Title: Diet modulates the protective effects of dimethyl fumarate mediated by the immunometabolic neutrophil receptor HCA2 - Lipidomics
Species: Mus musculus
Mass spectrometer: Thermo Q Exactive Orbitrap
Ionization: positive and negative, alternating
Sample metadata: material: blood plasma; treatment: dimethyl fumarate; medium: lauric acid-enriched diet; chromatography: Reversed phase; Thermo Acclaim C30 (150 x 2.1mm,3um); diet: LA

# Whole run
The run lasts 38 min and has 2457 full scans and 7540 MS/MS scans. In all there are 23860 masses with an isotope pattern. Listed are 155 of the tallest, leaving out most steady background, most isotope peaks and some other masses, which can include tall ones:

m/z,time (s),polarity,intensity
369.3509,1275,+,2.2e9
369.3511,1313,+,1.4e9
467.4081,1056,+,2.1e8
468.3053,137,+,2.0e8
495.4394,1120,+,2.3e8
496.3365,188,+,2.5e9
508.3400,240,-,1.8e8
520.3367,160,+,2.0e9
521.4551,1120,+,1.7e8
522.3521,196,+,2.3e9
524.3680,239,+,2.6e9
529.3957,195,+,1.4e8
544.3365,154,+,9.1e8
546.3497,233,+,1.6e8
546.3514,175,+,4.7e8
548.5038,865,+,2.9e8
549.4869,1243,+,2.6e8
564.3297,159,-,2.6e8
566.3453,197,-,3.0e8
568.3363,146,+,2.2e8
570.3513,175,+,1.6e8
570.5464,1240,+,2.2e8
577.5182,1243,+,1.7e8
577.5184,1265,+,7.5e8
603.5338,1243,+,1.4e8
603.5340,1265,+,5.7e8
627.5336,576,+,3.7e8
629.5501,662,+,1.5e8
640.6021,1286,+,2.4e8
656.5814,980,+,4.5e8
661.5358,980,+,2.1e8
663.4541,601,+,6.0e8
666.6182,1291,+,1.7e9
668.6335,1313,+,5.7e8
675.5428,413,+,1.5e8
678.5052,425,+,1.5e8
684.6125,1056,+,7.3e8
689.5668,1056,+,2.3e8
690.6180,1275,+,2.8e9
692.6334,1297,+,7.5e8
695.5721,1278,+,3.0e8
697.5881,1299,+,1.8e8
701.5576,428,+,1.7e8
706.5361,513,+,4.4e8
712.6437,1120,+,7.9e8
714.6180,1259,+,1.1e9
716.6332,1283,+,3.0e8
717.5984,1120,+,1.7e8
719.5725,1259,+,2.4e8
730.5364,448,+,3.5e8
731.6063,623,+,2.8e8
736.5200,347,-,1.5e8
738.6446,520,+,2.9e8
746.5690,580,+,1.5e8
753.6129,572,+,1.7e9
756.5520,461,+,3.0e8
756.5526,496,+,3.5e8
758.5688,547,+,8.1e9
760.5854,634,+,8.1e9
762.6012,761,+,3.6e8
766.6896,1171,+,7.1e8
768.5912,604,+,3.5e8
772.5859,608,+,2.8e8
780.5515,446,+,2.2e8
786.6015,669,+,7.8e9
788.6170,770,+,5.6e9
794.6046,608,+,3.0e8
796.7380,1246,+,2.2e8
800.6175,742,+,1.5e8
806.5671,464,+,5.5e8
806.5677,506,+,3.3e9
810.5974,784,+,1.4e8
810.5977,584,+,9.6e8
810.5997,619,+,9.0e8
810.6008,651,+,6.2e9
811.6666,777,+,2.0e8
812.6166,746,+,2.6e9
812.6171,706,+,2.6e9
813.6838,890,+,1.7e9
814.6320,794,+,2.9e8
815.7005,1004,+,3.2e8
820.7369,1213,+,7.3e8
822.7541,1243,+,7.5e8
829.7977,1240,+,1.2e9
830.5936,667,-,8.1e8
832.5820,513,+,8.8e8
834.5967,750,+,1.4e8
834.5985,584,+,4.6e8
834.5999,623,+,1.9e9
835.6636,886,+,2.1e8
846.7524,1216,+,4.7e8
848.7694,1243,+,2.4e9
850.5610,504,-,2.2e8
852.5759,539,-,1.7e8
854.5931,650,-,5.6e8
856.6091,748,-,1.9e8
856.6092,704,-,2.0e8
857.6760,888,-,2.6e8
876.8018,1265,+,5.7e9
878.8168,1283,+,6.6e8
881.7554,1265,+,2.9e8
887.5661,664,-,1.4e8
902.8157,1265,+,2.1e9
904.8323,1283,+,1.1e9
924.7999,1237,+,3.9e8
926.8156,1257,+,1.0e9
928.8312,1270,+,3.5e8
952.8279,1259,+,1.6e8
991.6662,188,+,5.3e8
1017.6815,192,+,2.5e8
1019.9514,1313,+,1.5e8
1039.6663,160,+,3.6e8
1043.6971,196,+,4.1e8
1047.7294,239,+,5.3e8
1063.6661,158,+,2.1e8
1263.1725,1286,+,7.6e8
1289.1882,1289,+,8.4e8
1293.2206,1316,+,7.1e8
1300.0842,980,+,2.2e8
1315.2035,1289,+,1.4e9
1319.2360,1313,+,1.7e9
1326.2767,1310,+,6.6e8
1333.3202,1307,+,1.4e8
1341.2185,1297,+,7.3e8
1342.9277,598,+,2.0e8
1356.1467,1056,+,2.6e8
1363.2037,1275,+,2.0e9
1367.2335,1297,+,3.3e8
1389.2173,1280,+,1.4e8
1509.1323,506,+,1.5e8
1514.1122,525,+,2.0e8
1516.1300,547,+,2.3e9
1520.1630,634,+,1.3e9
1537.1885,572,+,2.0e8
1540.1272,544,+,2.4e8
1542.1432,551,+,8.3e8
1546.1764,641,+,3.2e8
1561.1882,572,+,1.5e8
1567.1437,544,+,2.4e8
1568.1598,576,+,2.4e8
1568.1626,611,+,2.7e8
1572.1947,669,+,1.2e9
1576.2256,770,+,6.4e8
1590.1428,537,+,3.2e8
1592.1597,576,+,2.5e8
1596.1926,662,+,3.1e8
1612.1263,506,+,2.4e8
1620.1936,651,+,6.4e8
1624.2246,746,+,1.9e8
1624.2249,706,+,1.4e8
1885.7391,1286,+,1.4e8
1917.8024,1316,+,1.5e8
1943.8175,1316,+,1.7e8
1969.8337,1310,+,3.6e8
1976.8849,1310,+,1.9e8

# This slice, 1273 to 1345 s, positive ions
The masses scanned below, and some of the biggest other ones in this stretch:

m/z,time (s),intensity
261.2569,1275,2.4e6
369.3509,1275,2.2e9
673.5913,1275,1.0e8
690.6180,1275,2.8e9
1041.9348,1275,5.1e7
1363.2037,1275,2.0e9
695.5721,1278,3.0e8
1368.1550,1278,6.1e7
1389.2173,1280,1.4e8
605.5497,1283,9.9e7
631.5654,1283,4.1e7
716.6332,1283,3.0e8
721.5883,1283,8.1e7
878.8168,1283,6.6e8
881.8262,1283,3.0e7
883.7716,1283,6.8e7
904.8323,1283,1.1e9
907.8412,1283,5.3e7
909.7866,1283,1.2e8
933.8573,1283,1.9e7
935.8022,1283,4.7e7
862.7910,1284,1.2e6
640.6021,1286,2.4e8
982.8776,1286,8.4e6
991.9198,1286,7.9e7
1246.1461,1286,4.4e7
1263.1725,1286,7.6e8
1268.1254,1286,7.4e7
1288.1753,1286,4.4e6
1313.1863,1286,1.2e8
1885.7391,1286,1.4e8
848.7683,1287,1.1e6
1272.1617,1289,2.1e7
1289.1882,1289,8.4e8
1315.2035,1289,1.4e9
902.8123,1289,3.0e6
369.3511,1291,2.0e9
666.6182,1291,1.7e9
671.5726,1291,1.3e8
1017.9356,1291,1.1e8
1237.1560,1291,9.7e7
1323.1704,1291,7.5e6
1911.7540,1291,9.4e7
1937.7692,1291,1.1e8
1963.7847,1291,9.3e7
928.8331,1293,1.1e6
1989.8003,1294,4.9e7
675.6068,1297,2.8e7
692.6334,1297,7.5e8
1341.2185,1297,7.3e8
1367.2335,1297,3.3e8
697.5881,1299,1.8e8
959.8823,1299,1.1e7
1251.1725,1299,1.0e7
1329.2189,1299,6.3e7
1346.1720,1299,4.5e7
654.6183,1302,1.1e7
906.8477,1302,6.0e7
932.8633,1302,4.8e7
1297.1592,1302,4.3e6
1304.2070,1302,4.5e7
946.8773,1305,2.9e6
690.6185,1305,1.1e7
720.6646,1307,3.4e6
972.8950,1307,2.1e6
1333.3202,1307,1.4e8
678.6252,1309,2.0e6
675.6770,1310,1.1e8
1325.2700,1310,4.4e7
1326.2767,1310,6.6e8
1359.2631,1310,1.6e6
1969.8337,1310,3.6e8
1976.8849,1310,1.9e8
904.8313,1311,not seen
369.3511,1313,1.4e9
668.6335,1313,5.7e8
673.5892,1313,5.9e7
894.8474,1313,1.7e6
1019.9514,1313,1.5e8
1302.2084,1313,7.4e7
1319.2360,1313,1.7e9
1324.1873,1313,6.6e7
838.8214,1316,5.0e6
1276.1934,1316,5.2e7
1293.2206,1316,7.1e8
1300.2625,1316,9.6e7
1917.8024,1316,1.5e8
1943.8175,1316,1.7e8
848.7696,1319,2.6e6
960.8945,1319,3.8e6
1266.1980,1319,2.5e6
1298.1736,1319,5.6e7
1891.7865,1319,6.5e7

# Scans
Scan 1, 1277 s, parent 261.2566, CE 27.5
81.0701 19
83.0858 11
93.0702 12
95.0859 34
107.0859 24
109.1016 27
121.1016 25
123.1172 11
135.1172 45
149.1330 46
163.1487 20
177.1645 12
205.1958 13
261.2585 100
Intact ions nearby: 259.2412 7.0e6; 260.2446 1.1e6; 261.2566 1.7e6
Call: Composition C19H33+; not identified further. (p = 1.00). Likely class: Unsaturated hydrocarbons.
Peak assignments: 81.0701: C6H9+ | 83.0858: C6H11+ | 93.0702: C7H9+ | 95.0859: C7H11+ | 107.0859: C8H11+ | 109.1016: C8H13+ | 121.1016: C9H13+ | 123.1172: C9H15+ | 135.1172: C10H15+ | 149.1330: C11H17+ | 163.1487: C12H19+ (loss of C7H14) | 177.1645: C13H21+ (loss of C6H12) | 205.1958: C15H25+ (loss of C4H8) | 261.2585: C19H33+ precursor

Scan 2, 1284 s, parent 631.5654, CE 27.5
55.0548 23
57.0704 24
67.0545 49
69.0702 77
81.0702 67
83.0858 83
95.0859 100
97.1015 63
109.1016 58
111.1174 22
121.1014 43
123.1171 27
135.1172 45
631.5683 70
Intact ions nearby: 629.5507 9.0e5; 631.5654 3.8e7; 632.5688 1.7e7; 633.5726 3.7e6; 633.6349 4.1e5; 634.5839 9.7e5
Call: Composition C41H75O4+; not identified further. (p = 0.99). Likely class: Glycerolipids.
Peak assignments: 55.0548: C4H7+ | 57.0704: C4H9+ | 67.0545: C5H7+ | 69.0702: C5H9+ | 81.0702: C6H9+ | 83.0858: C6H11+ | 95.0859: C7H11+ | 97.1015: C7H13+ | 109.1016: C8H13+ | 111.1174: C8H15+ | 121.1014: C9H13+ | 123.1171: C9H15+ | 135.1172: C10H15+ | 631.5683: C41H75O4+ precursor

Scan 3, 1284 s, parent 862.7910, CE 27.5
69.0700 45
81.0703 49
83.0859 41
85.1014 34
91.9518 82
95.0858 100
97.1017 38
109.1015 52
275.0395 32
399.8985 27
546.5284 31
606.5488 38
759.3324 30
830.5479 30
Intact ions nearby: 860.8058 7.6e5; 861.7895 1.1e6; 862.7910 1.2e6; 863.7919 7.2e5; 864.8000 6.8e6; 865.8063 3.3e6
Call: Best ion formula, uncertain: C55H105O6+.

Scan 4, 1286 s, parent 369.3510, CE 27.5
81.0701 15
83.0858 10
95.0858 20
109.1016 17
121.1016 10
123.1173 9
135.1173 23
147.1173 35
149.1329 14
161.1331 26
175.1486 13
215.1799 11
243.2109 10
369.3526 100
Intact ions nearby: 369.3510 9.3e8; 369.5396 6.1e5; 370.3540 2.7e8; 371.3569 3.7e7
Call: Composition C27H45+; not identified further. (p = 1.00).
Peak assignments: 81.0701: C6H9+ | 83.0858: C6H11+ | 95.0858: C7H11+ | 109.1016: C8H13+ | 121.1016: C9H13+ | 123.1173: C9H15+ | 135.1173: C10H15+ | 147.1173: C11H15+ | 149.1329: C11H17+ | 161.1331: C12H17+ | 175.1486: C13H19+ | 215.1799: C16H23+ | 243.2109: C18H27+ | 369.3526: C27H45+ precursor

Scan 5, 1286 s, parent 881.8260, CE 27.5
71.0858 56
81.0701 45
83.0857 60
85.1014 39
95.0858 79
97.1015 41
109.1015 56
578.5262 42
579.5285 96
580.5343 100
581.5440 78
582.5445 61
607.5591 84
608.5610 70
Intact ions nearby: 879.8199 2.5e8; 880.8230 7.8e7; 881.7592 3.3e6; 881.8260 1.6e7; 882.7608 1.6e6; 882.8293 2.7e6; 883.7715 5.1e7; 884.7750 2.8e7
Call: Composition C54H109N2O6+; not identified further. This ion alone may not settle the call. (p = 0.94).
Peak assignments: 71.0858: C5H11+ | 81.0701: C6H9+ | 83.0857: C6H11+ | 85.1014: C6H13+ | 95.0858: C7H11+ | 97.1015: C7H13+ | 109.1015: C8H13+ | 580.5343: C36H70NO4+ | 582.5445: C36H72NO4+ | 608.5610: C38H74NO4+

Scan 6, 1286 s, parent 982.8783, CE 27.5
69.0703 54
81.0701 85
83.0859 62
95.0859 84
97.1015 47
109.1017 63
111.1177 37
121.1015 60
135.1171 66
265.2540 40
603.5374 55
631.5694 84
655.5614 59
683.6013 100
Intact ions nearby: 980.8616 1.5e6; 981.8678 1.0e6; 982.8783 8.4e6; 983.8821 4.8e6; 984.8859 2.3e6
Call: Composition C63H116NO6+; not identified further. (p = 1.00).
Peak assignments: 69.0703: C5H9+ | 81.0701: C6H9+ | 83.0859: C6H11+ | 95.0859: C7H11+ | 97.1015: C7H13+ | 109.1017: C8H13+ | 111.1177: C8H15+ | 121.1015: C9H13+ | 135.1171: C10H15+ | 265.2540: C18H33O+ | 603.5374: C39H71O4+ | 631.5694: C41H75O4+ | 683.6013: C45H79O4+

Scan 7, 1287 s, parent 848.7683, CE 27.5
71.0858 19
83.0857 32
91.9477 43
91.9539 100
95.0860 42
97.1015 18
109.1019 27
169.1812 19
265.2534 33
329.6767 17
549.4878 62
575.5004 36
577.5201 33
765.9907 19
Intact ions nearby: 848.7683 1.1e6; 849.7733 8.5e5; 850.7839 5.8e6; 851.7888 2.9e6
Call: Level 3: TG 50:2 | C53H98O6 | [M+NH4]+.
Peak assignments: 71.0858: C5H11+ | 83.0857: C6H11+ | 95.0860: C7H11+ | 97.1015: C7H13+ | 109.1019: C8H13+ | 265.2534: C18H33O+ | 549.4878: C35H65O4+ | 575.5004: C37H67O4+ | 577.5201: C37H69O4+

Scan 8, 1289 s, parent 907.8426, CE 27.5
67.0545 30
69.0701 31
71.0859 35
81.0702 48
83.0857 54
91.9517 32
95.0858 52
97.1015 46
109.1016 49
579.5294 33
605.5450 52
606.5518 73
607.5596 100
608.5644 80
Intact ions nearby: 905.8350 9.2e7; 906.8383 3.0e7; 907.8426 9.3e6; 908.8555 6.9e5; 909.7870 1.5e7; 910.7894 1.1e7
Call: Composition C56H111N2O6+; not identified further. This ion alone may not settle the call. (p = 0.96).
Peak assignments: 67.0545: C5H7+ | 69.0701: C5H9+ | 71.0859: C5H11+ | 81.0702: C6H9+ | 83.0857: C6H11+ | 95.0858: C7H11+ | 97.1015: C7H13+ | 109.1016: C8H13+ | 605.5450: C34H73N2O6+ | 606.5518: C38H72NO4+ | 608.5644: C38H74NO4+

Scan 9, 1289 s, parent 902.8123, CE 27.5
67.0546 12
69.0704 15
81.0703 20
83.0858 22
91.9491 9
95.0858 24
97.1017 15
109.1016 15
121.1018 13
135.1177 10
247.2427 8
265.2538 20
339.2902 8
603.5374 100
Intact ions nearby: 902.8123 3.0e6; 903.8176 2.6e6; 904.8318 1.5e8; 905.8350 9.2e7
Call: Likely formula C57H104O6 ([M+NH4]+, ion C57H108NO6+). (p = 0.98).
Peak assignments: 67.0546: C5H7+ | 69.0704: C5H9+ | 81.0703: C6H9+ | 83.0858: C6H11+ | 95.0858: C7H11+ | 97.1017: C7H13+ | 109.1016: C8H13+ | 121.1018: C9H13+ | 135.1177: C10H15+ | 247.2427: C18H31+ | 265.2538: C18H33O+ | 339.2902: C21H39O3+ | 603.5374: C39H71O4+

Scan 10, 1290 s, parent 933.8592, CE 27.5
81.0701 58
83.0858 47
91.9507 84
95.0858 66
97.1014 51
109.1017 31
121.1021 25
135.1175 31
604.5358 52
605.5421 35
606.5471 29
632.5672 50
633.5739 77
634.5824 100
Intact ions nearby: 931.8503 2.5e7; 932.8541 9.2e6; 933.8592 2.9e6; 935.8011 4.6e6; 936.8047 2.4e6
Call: Composition C58H113N2O6+; not identified further. This ion alone may not settle the call. (p = 0.95).
Peak assignments: 81.0701: C6H9+ | 83.0858: C6H11+ | 95.0858: C7H11+ | 97.1014: C7H13+ | 109.1017: C8H13+ | 121.1021: C9H13+ | 135.1175: C10H15+ | 604.5358: C38H70NO4+ | 606.5471: C38H72NO4+ | 632.5672: C40H74NO4+ | 634.5824: C40H76NO4+

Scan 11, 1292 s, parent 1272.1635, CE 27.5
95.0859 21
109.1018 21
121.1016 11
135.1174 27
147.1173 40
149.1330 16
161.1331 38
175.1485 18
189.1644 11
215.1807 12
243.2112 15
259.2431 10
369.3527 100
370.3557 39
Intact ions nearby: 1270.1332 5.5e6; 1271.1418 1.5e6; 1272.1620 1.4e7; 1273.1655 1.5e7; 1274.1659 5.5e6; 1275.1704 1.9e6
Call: Small ions: 161.1331 C12H17+, 149.1330 C11H17+, 147.1173 C11H15+, 135.1174 C10H15+, 121.1016 C9H13+, 109.1018 C8H13+, 95.0859 C7H11+.

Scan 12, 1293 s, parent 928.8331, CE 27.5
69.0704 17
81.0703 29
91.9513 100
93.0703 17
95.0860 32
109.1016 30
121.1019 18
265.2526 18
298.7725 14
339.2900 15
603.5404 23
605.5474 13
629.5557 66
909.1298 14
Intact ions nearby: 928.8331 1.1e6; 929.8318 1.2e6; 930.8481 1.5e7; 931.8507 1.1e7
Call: triacylglycerol; TG 56:4; C59H106O6; [M+NH4]+. Sum composition; the individual chains are not resolved.
Peak assignments: 69.0704: C5H9+ | 81.0703: C6H9+ | 93.0703: C7H9+ | 95.0860: C7H11+ | 109.1016: C8H13+ | 121.1019: C9H13+ | 265.2526: C18H33O+ | 339.2900: C21H39O3+ | 603.5404: C39H71O4+ | 605.5474: C39H73O4+ | 629.5557: C41H73O4+

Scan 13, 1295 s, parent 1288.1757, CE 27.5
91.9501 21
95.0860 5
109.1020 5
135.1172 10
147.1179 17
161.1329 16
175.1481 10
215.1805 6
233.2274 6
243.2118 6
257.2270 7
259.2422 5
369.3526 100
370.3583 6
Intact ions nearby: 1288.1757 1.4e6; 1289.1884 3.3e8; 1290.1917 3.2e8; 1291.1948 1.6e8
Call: Small ions: 161.1329 C12H17+, 147.1179 C11H15+, 135.1172 C10H15+, 109.1020 C8H13+, 95.0860 C7H11+.

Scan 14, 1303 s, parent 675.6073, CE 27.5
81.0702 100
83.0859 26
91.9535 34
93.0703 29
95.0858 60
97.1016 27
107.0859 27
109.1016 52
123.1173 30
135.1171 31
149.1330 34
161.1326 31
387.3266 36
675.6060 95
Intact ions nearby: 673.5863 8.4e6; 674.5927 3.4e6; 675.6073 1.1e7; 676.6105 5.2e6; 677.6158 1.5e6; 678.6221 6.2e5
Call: Likely the lipid CE 20:3 (C47H78O2, [M+H]+). This ion alone may not settle the call. (p = 0.86).
Peak assignments: 81.0702: C6H9+ | 83.0859: C6H11+ | 93.0703: C7H9+ | 95.0858: C7H11+ | 97.1016: C7H13+ | 107.0859: C8H11+ | 109.1016: C8H13+ | 123.1173: C9H15+ | 135.1171: C10H15+ | 149.1330: C11H17+ | 161.1326: C12H17+ | 387.3266: C26H43O2+ | 675.6060: C47H79O2+ precursor

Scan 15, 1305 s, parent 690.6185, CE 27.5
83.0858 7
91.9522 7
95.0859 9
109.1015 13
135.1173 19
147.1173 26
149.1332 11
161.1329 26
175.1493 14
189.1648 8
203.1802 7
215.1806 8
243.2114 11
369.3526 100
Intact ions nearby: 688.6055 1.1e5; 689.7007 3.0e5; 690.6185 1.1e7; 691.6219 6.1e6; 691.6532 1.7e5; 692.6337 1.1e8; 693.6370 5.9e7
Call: Lipid CE 20:4 (C47H76O2, [M+NH4]+); chains and positions are not fixed. (p = 0.90).
Peak assignments: 83.0858: C6H11+ | 95.0859: C7H11+ | 109.1015: C8H13+ | 135.1173: C10H15+ | 147.1173: C11H15+ | 149.1332: C11H17+ | 161.1329: C12H17+ | 175.1493: C13H19+ | 189.1648: C14H21+ | 203.1802: C15H23+ | 215.1806: C16H23+ | 243.2114: C18H27+ | 369.3526: C27H45+

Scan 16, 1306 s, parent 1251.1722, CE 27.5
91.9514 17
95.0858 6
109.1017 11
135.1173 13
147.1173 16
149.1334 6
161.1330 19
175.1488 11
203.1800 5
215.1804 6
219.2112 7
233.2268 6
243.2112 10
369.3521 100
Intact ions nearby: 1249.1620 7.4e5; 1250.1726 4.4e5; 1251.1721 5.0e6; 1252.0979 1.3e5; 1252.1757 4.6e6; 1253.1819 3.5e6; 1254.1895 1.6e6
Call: Small ions: 161.1330 C12H17+, 149.1334 C11H17+, 147.1173 C11H15+, 135.1173 C10H15+, 109.1017 C8H13+, 95.0858 C7H11+.

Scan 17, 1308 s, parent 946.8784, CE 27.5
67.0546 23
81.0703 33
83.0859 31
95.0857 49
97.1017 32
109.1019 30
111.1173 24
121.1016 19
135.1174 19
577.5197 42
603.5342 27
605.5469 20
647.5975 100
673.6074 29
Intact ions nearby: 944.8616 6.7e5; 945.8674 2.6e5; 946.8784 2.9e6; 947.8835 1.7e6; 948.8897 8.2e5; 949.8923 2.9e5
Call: Composition C60H116NO6+; not identified further. (p = 0.99).
Peak assignments: 67.0546: C5H7+ | 81.0703: C6H9+ | 83.0859: C6H11+ | 95.0857: C7H11+ | 97.1017: C7H13+ | 109.1019: C8H13+ | 111.1173: C8H15+ | 121.1016: C9H13+ | 135.1174: C10H15+ | 577.5197: C37H69O4+ | 603.5342: C39H71O4+ | 605.5469: C39H73O4+ | 647.5975: C42H79O4+

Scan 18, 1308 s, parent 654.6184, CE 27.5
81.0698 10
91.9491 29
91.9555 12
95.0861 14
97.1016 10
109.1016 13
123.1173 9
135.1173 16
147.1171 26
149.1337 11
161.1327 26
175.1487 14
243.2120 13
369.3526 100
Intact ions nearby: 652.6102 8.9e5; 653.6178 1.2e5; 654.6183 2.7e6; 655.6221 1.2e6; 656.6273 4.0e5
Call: Lipid: CE 17:1 (C44H76O2, [M+NH4]+). The chain is known only by its carbons and double bonds.
Peak assignments: 81.0698: C6H9+ | 95.0861: C7H11+ | 97.1016: C7H13+ | 109.1016: C8H13+ | 123.1173: C9H15+ | 135.1173: C10H15+ | 147.1171: C11H15+ | 149.1337: C11H17+ | 161.1327: C12H17+ | 175.1487: C13H19+ | 243.2120: C18H27+ | 369.3526: C27H45+

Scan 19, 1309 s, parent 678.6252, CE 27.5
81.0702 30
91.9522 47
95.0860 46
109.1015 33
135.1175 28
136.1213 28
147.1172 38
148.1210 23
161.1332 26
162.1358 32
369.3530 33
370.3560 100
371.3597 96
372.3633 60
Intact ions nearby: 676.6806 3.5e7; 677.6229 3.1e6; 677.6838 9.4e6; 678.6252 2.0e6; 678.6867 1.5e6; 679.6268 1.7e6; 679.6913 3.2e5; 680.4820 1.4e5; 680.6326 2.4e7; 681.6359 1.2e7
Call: Small ions: 161.1332 C12H17+, 147.1172 C11H15+, 135.1175 C10H15+, 109.1015 C8H13+, 95.0860 C7H11+, 81.0702 C6H9+.

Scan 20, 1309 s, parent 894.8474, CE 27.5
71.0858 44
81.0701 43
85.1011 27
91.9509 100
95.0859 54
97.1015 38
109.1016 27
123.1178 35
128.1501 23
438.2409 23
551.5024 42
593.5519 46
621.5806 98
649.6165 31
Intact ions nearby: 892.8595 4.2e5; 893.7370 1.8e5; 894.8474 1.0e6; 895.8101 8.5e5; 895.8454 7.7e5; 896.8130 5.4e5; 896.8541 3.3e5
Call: Composition C56H112NO6+; not identified further. (p = 1.00). Likely class: Glycerolipids.
Peak assignments: 71.0858: C5H11+ | 81.0701: C6H9+ | 85.1011: C6H13+ | 95.0859: C7H11+ | 97.1015: C7H13+ | 109.1016: C8H13+ | 123.1178: C9H15+ | 551.5024: C35H67O4+ | 593.5519: C38H73O4+ | 621.5806: C40H77O4+ | 649.6165: C42H81O4+

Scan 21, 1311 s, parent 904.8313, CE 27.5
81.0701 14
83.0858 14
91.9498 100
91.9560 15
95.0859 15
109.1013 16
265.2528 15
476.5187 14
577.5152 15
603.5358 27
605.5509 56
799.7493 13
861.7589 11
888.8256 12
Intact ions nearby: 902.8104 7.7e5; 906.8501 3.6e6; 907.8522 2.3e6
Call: triacylglycerol; TG 54:2; C57H106O6; [M+NH4]+. Sum composition; the individual chains are not resolved.
Peak assignments: 81.0701: C6H9+ | 83.0858: C6H11+ | 95.0859: C7H11+ | 109.1013: C8H13+ | 265.2528: C18H33O+ | 476.5187: C33H66N+ | 603.5358: C39H71O4+ | 605.5509: C39H73O4+ | 799.7493: C53H99O4+

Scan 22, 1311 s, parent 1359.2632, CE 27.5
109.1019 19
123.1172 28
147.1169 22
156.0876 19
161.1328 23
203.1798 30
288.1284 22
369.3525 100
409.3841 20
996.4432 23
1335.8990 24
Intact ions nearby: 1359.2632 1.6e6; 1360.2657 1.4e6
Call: Small ions: 161.1328 C12H17+, 123.1172 C9H15+, 109.1019 C8H13+.

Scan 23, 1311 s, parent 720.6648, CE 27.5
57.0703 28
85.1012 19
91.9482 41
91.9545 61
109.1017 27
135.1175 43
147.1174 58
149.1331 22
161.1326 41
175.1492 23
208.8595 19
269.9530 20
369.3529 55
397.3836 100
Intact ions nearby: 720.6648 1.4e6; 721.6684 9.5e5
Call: Level 3: CE 22:3 | C49H82O2 | [M+NH4]+.
Peak assignments: 57.0703: C4H9+ | 85.1012: C6H13+ | 109.1017: C8H13+ | 135.1175: C10H15+ | 147.1174: C11H15+ | 149.1331: C11H17+ | 161.1326: C12H17+ | 175.1492: C13H19+ | 369.3529: C27H45+ | 397.3836: C29H49+

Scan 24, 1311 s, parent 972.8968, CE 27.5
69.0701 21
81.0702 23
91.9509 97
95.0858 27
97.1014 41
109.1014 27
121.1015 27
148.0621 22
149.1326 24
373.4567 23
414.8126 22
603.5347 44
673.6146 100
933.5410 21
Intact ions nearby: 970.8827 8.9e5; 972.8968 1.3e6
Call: Composition C62H118NO6+; not identified further. (p = 1.00).
Peak assignments: 69.0701: C5H9+ | 81.0702: C6H9+ | 95.0858: C7H11+ | 97.1014: C7H13+ | 109.1014: C8H13+ | 121.1015: C9H13+ | 149.1326: C11H17+ | 603.5347: C39H71O4+ | 673.6146: C44H81O4+

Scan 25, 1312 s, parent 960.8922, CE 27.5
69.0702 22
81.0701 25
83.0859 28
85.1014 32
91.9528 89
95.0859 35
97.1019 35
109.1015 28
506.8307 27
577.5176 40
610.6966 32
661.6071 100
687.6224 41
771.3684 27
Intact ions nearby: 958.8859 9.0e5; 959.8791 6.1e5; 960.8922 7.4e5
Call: Composition C61H118NO6+; not identified further. (p = 1.00).
Peak assignments: 69.0702: C5H9+ | 81.0701: C6H9+ | 83.0859: C6H11+ | 85.1014: C6H13+ | 95.0859: C7H11+ | 97.1019: C7H13+ | 109.1015: C8H13+ | 577.5176: C37H69O4+

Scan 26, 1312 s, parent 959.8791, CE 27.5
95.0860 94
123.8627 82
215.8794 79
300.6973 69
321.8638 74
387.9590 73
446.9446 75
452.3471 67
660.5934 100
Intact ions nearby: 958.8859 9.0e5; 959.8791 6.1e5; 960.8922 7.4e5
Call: Best ion formula, uncertain: C61H116NO6+. The selected precursor is its M+1 isotope peak.

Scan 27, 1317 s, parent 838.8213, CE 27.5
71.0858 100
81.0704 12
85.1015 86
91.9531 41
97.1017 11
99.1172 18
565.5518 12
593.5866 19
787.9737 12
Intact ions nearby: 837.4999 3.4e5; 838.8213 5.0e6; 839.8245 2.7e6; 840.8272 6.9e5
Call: Best ion formula, uncertain: C53H108NO5+.
Peak assignments: 71.0858: C5H11+ | 81.0704: C6H9+ | 85.1015: C6H13+ | 97.1017: C7H13+ | 99.1172: C7H15+ | 593.5866: C39H77O3+

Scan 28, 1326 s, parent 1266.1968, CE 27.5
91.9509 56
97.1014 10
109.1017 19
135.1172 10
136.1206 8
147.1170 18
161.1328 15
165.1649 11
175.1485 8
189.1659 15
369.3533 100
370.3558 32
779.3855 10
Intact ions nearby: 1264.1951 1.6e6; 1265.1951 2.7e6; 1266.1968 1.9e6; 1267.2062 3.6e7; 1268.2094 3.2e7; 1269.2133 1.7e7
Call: Small ions: 165.1649 C12H21+, 161.1328 C12H17+, 135.1172 C10H15+, 109.1017 C8H13+, 97.1014 C7H13+.

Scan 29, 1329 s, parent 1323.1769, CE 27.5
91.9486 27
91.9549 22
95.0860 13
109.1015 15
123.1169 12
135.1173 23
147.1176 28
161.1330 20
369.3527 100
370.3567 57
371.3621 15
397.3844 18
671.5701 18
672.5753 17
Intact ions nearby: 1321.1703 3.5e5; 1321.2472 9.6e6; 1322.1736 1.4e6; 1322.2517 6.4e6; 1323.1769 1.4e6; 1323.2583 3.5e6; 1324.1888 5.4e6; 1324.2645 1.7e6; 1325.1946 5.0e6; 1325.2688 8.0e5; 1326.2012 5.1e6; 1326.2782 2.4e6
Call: Small ions: 161.1330 C12H17+, 147.1176 C11H15+, 135.1173 C10H15+, 109.1015 C8H13+, 95.0860 C7H11+. The spectrum may be mixed.

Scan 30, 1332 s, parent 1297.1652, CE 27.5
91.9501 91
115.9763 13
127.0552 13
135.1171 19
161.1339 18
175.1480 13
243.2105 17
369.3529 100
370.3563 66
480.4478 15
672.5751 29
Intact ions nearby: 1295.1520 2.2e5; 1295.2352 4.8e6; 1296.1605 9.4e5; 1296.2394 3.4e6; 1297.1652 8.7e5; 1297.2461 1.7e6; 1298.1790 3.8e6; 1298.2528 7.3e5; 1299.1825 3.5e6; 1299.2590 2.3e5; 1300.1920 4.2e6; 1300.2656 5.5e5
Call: Small ions: 161.1339 C12H17+, 127.0552 C10H7+. The spectrum may be mixed.

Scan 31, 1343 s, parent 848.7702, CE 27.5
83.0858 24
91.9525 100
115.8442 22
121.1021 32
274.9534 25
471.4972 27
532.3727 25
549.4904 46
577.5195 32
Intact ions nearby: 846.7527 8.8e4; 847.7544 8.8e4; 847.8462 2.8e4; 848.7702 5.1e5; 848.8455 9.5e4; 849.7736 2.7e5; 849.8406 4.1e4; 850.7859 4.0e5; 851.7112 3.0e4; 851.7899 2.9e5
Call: Best ion formula, uncertain: C53H102NO6+. Much of the strong signal is not assigned to this ion.

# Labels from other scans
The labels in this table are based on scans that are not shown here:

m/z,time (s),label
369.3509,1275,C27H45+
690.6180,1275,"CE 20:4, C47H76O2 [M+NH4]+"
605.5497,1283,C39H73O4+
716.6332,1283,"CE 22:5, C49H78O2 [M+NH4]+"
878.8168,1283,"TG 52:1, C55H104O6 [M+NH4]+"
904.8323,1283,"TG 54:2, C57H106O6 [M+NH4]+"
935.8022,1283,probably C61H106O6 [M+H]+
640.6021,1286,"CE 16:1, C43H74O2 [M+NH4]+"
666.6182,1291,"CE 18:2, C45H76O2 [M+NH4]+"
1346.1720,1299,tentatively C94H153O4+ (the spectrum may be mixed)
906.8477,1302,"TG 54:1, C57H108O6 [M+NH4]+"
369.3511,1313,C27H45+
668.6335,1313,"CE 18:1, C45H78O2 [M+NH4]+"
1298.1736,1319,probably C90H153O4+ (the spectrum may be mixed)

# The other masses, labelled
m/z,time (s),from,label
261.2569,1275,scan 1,C19H33+
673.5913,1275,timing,probably [M+H]+ of the molecule that gives 690.6180 (CE 20:4)
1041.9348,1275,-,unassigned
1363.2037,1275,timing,probably [2M+NH4]+ of the molecule that gives 690.6180 (CE 20:4)
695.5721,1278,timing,probably [M+Na]+ of the molecule that gives 690.6180 (CE 20:4)
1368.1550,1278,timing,probably [2M+Na]+ of the molecule that gives 690.6180 (CE 20:4)
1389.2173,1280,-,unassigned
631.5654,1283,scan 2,C41H75O4+
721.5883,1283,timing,probably [M+Na]+ of the molecule that gives 716.6332 (CE 22:5)
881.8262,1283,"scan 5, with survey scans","probably an isotope peak of 878.8168, and not the ion that its scan alone suggests"
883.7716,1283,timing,probably [M+Na]+ of the molecule that gives 878.8168 (TG 52:1)
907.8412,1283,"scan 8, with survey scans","probably an isotope peak of 904.8323, and not the ion that its scan alone suggests"
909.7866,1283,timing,probably [M+Na]+ of the molecule that gives 904.8323 (TG 54:2)
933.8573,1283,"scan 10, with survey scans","probably an isotope peak of 930.8470, and not the ion that its scan alone suggests"
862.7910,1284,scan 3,perhaps an isotope peak of C55H105O6+
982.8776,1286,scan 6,C63H116NO6+
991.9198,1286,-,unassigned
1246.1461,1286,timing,probably [2M+H]+ of the molecule that gives 640.6021 (CE 16:1)
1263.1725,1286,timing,probably [2M+NH4]+ of the molecule that gives 640.6021 (CE 16:1)
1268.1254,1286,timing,probably [2M+Na]+ of the molecule that gives 640.6021 (CE 16:1)
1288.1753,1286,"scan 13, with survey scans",probably an isotope peak of 1287.1702
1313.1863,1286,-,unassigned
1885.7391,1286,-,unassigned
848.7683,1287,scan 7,"TG 50:2, C53H98O6 [M+NH4]+"
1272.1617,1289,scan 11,unassigned
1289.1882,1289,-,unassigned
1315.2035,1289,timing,probably [2M+NH4]+ of the molecule that gives 666.6182 (CE 18:2)
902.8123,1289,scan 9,probably C57H104O6 [M+NH4]+
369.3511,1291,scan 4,C27H45+
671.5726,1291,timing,probably [M+Na]+ of the molecule that gives 666.6182 (CE 18:2)
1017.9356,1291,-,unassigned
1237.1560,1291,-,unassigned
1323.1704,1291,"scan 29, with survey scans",probably an isotope peak of 1320.1554
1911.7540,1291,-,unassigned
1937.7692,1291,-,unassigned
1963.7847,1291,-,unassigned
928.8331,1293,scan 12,"TG 56:4, C59H106O6 [M+NH4]+"
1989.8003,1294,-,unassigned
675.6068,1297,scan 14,"likely CE 20:3, C47H78O2 [M+H]+"
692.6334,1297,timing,probably [M+NH4]+ of the molecule that gives 675.6068 (likely CE 20:3)
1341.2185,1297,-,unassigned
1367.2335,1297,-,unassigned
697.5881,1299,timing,probably [M+Na]+ of the molecule that gives 675.6068 (likely CE 20:3)
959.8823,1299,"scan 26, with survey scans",probably an isotope peak of 958.8785
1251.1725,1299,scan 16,unassigned
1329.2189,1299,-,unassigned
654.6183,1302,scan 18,"CE 17:1, C44H76O2 [M+NH4]+"
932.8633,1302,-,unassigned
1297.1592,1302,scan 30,unassigned
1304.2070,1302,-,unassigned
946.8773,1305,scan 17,C60H116NO6+
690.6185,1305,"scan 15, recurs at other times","CE 20:4, C47H76O2 [M+NH4]+ (perhaps background, or a peak's tail)"
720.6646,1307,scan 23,"CE 22:3, C49H82O2 [M+NH4]+"
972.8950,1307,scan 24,C62H118NO6+
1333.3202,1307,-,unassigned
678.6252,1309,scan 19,unassigned
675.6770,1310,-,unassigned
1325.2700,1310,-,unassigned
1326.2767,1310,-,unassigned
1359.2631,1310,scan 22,unassigned
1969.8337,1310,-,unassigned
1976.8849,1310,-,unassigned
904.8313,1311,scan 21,"TG 54:2, C57H106O6 [M+NH4]+ (not in the survey scan, so doubtful)"
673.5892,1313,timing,probably [M+Na]+ of the molecule that gives 668.6335 (CE 18:1)
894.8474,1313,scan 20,C56H112NO6+
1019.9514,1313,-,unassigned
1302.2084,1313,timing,probably [2M+H]+ of the molecule that gives 668.6335 (CE 18:1)
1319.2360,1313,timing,probably [2M+NH4]+ of the molecule that gives 668.6335 (CE 18:1)
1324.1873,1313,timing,probably [2M+Na]+ of the molecule that gives 668.6335 (CE 18:1)
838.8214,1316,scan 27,tentatively C53H108NO5+
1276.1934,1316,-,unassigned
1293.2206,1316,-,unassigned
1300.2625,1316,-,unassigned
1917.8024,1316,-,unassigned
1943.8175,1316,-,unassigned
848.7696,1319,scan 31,tentatively C53H102NO6+ (the spectrum may be mixed)
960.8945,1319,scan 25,C61H118NO6+
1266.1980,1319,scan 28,unassigned
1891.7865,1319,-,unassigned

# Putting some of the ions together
- At 1275 s, 5 masses probably come from one molecule, CE 20:4 (C47H76O2): 690.6180 [M+NH4]+, 673.5913 [M+H]+, 695.5721 [M+Na]+, 1368.1550 [2M+Na]+ and 1363.2037 [2M+NH4]+.
- At 1283 s, 2 masses probably come from one molecule, TG 54:2 (C57H106O6): 904.8323 [M+NH4]+ and 909.7866 [M+Na]+.
- At 1283 s, 2 masses probably come from one molecule, TG 52:1 (C55H104O6): 878.8168 [M+NH4]+ and 883.7716 [M+Na]+.
- At 1283 s, 2 masses probably come from one molecule, CE 22:5 (C49H78O2): 716.6332 [M+NH4]+ and 721.5883 [M+Na]+.
- At 1286 s, 4 masses probably come from one molecule, CE 16:1 (C43H74O2): 640.6021 [M+NH4]+, 1246.1461 [2M+H]+, 1268.1254 [2M+Na]+ and 1263.1725 [2M+NH4]+.
- At 1291 s, 3 masses probably come from one molecule, CE 18:2 (C45H76O2): 666.6182 [M+NH4]+, 671.5726 [M+Na]+ and 1315.2035 [2M+NH4]+.
- At 1297 s, 3 masses probably come from one molecule, likely CE 20:3 (C47H78O2): 675.6068 [M+H]+, 697.5881 [M+Na]+ and 692.6334 [M+NH4]+.
- At 1313 s, 5 masses probably come from one molecule, CE 18:1 (C45H78O2): 668.6335 [M+NH4]+, 673.5892 [M+Na]+, 1302.2084 [2M+H]+, 1324.1873 [2M+Na]+ and 1319.2360 [2M+NH4]+.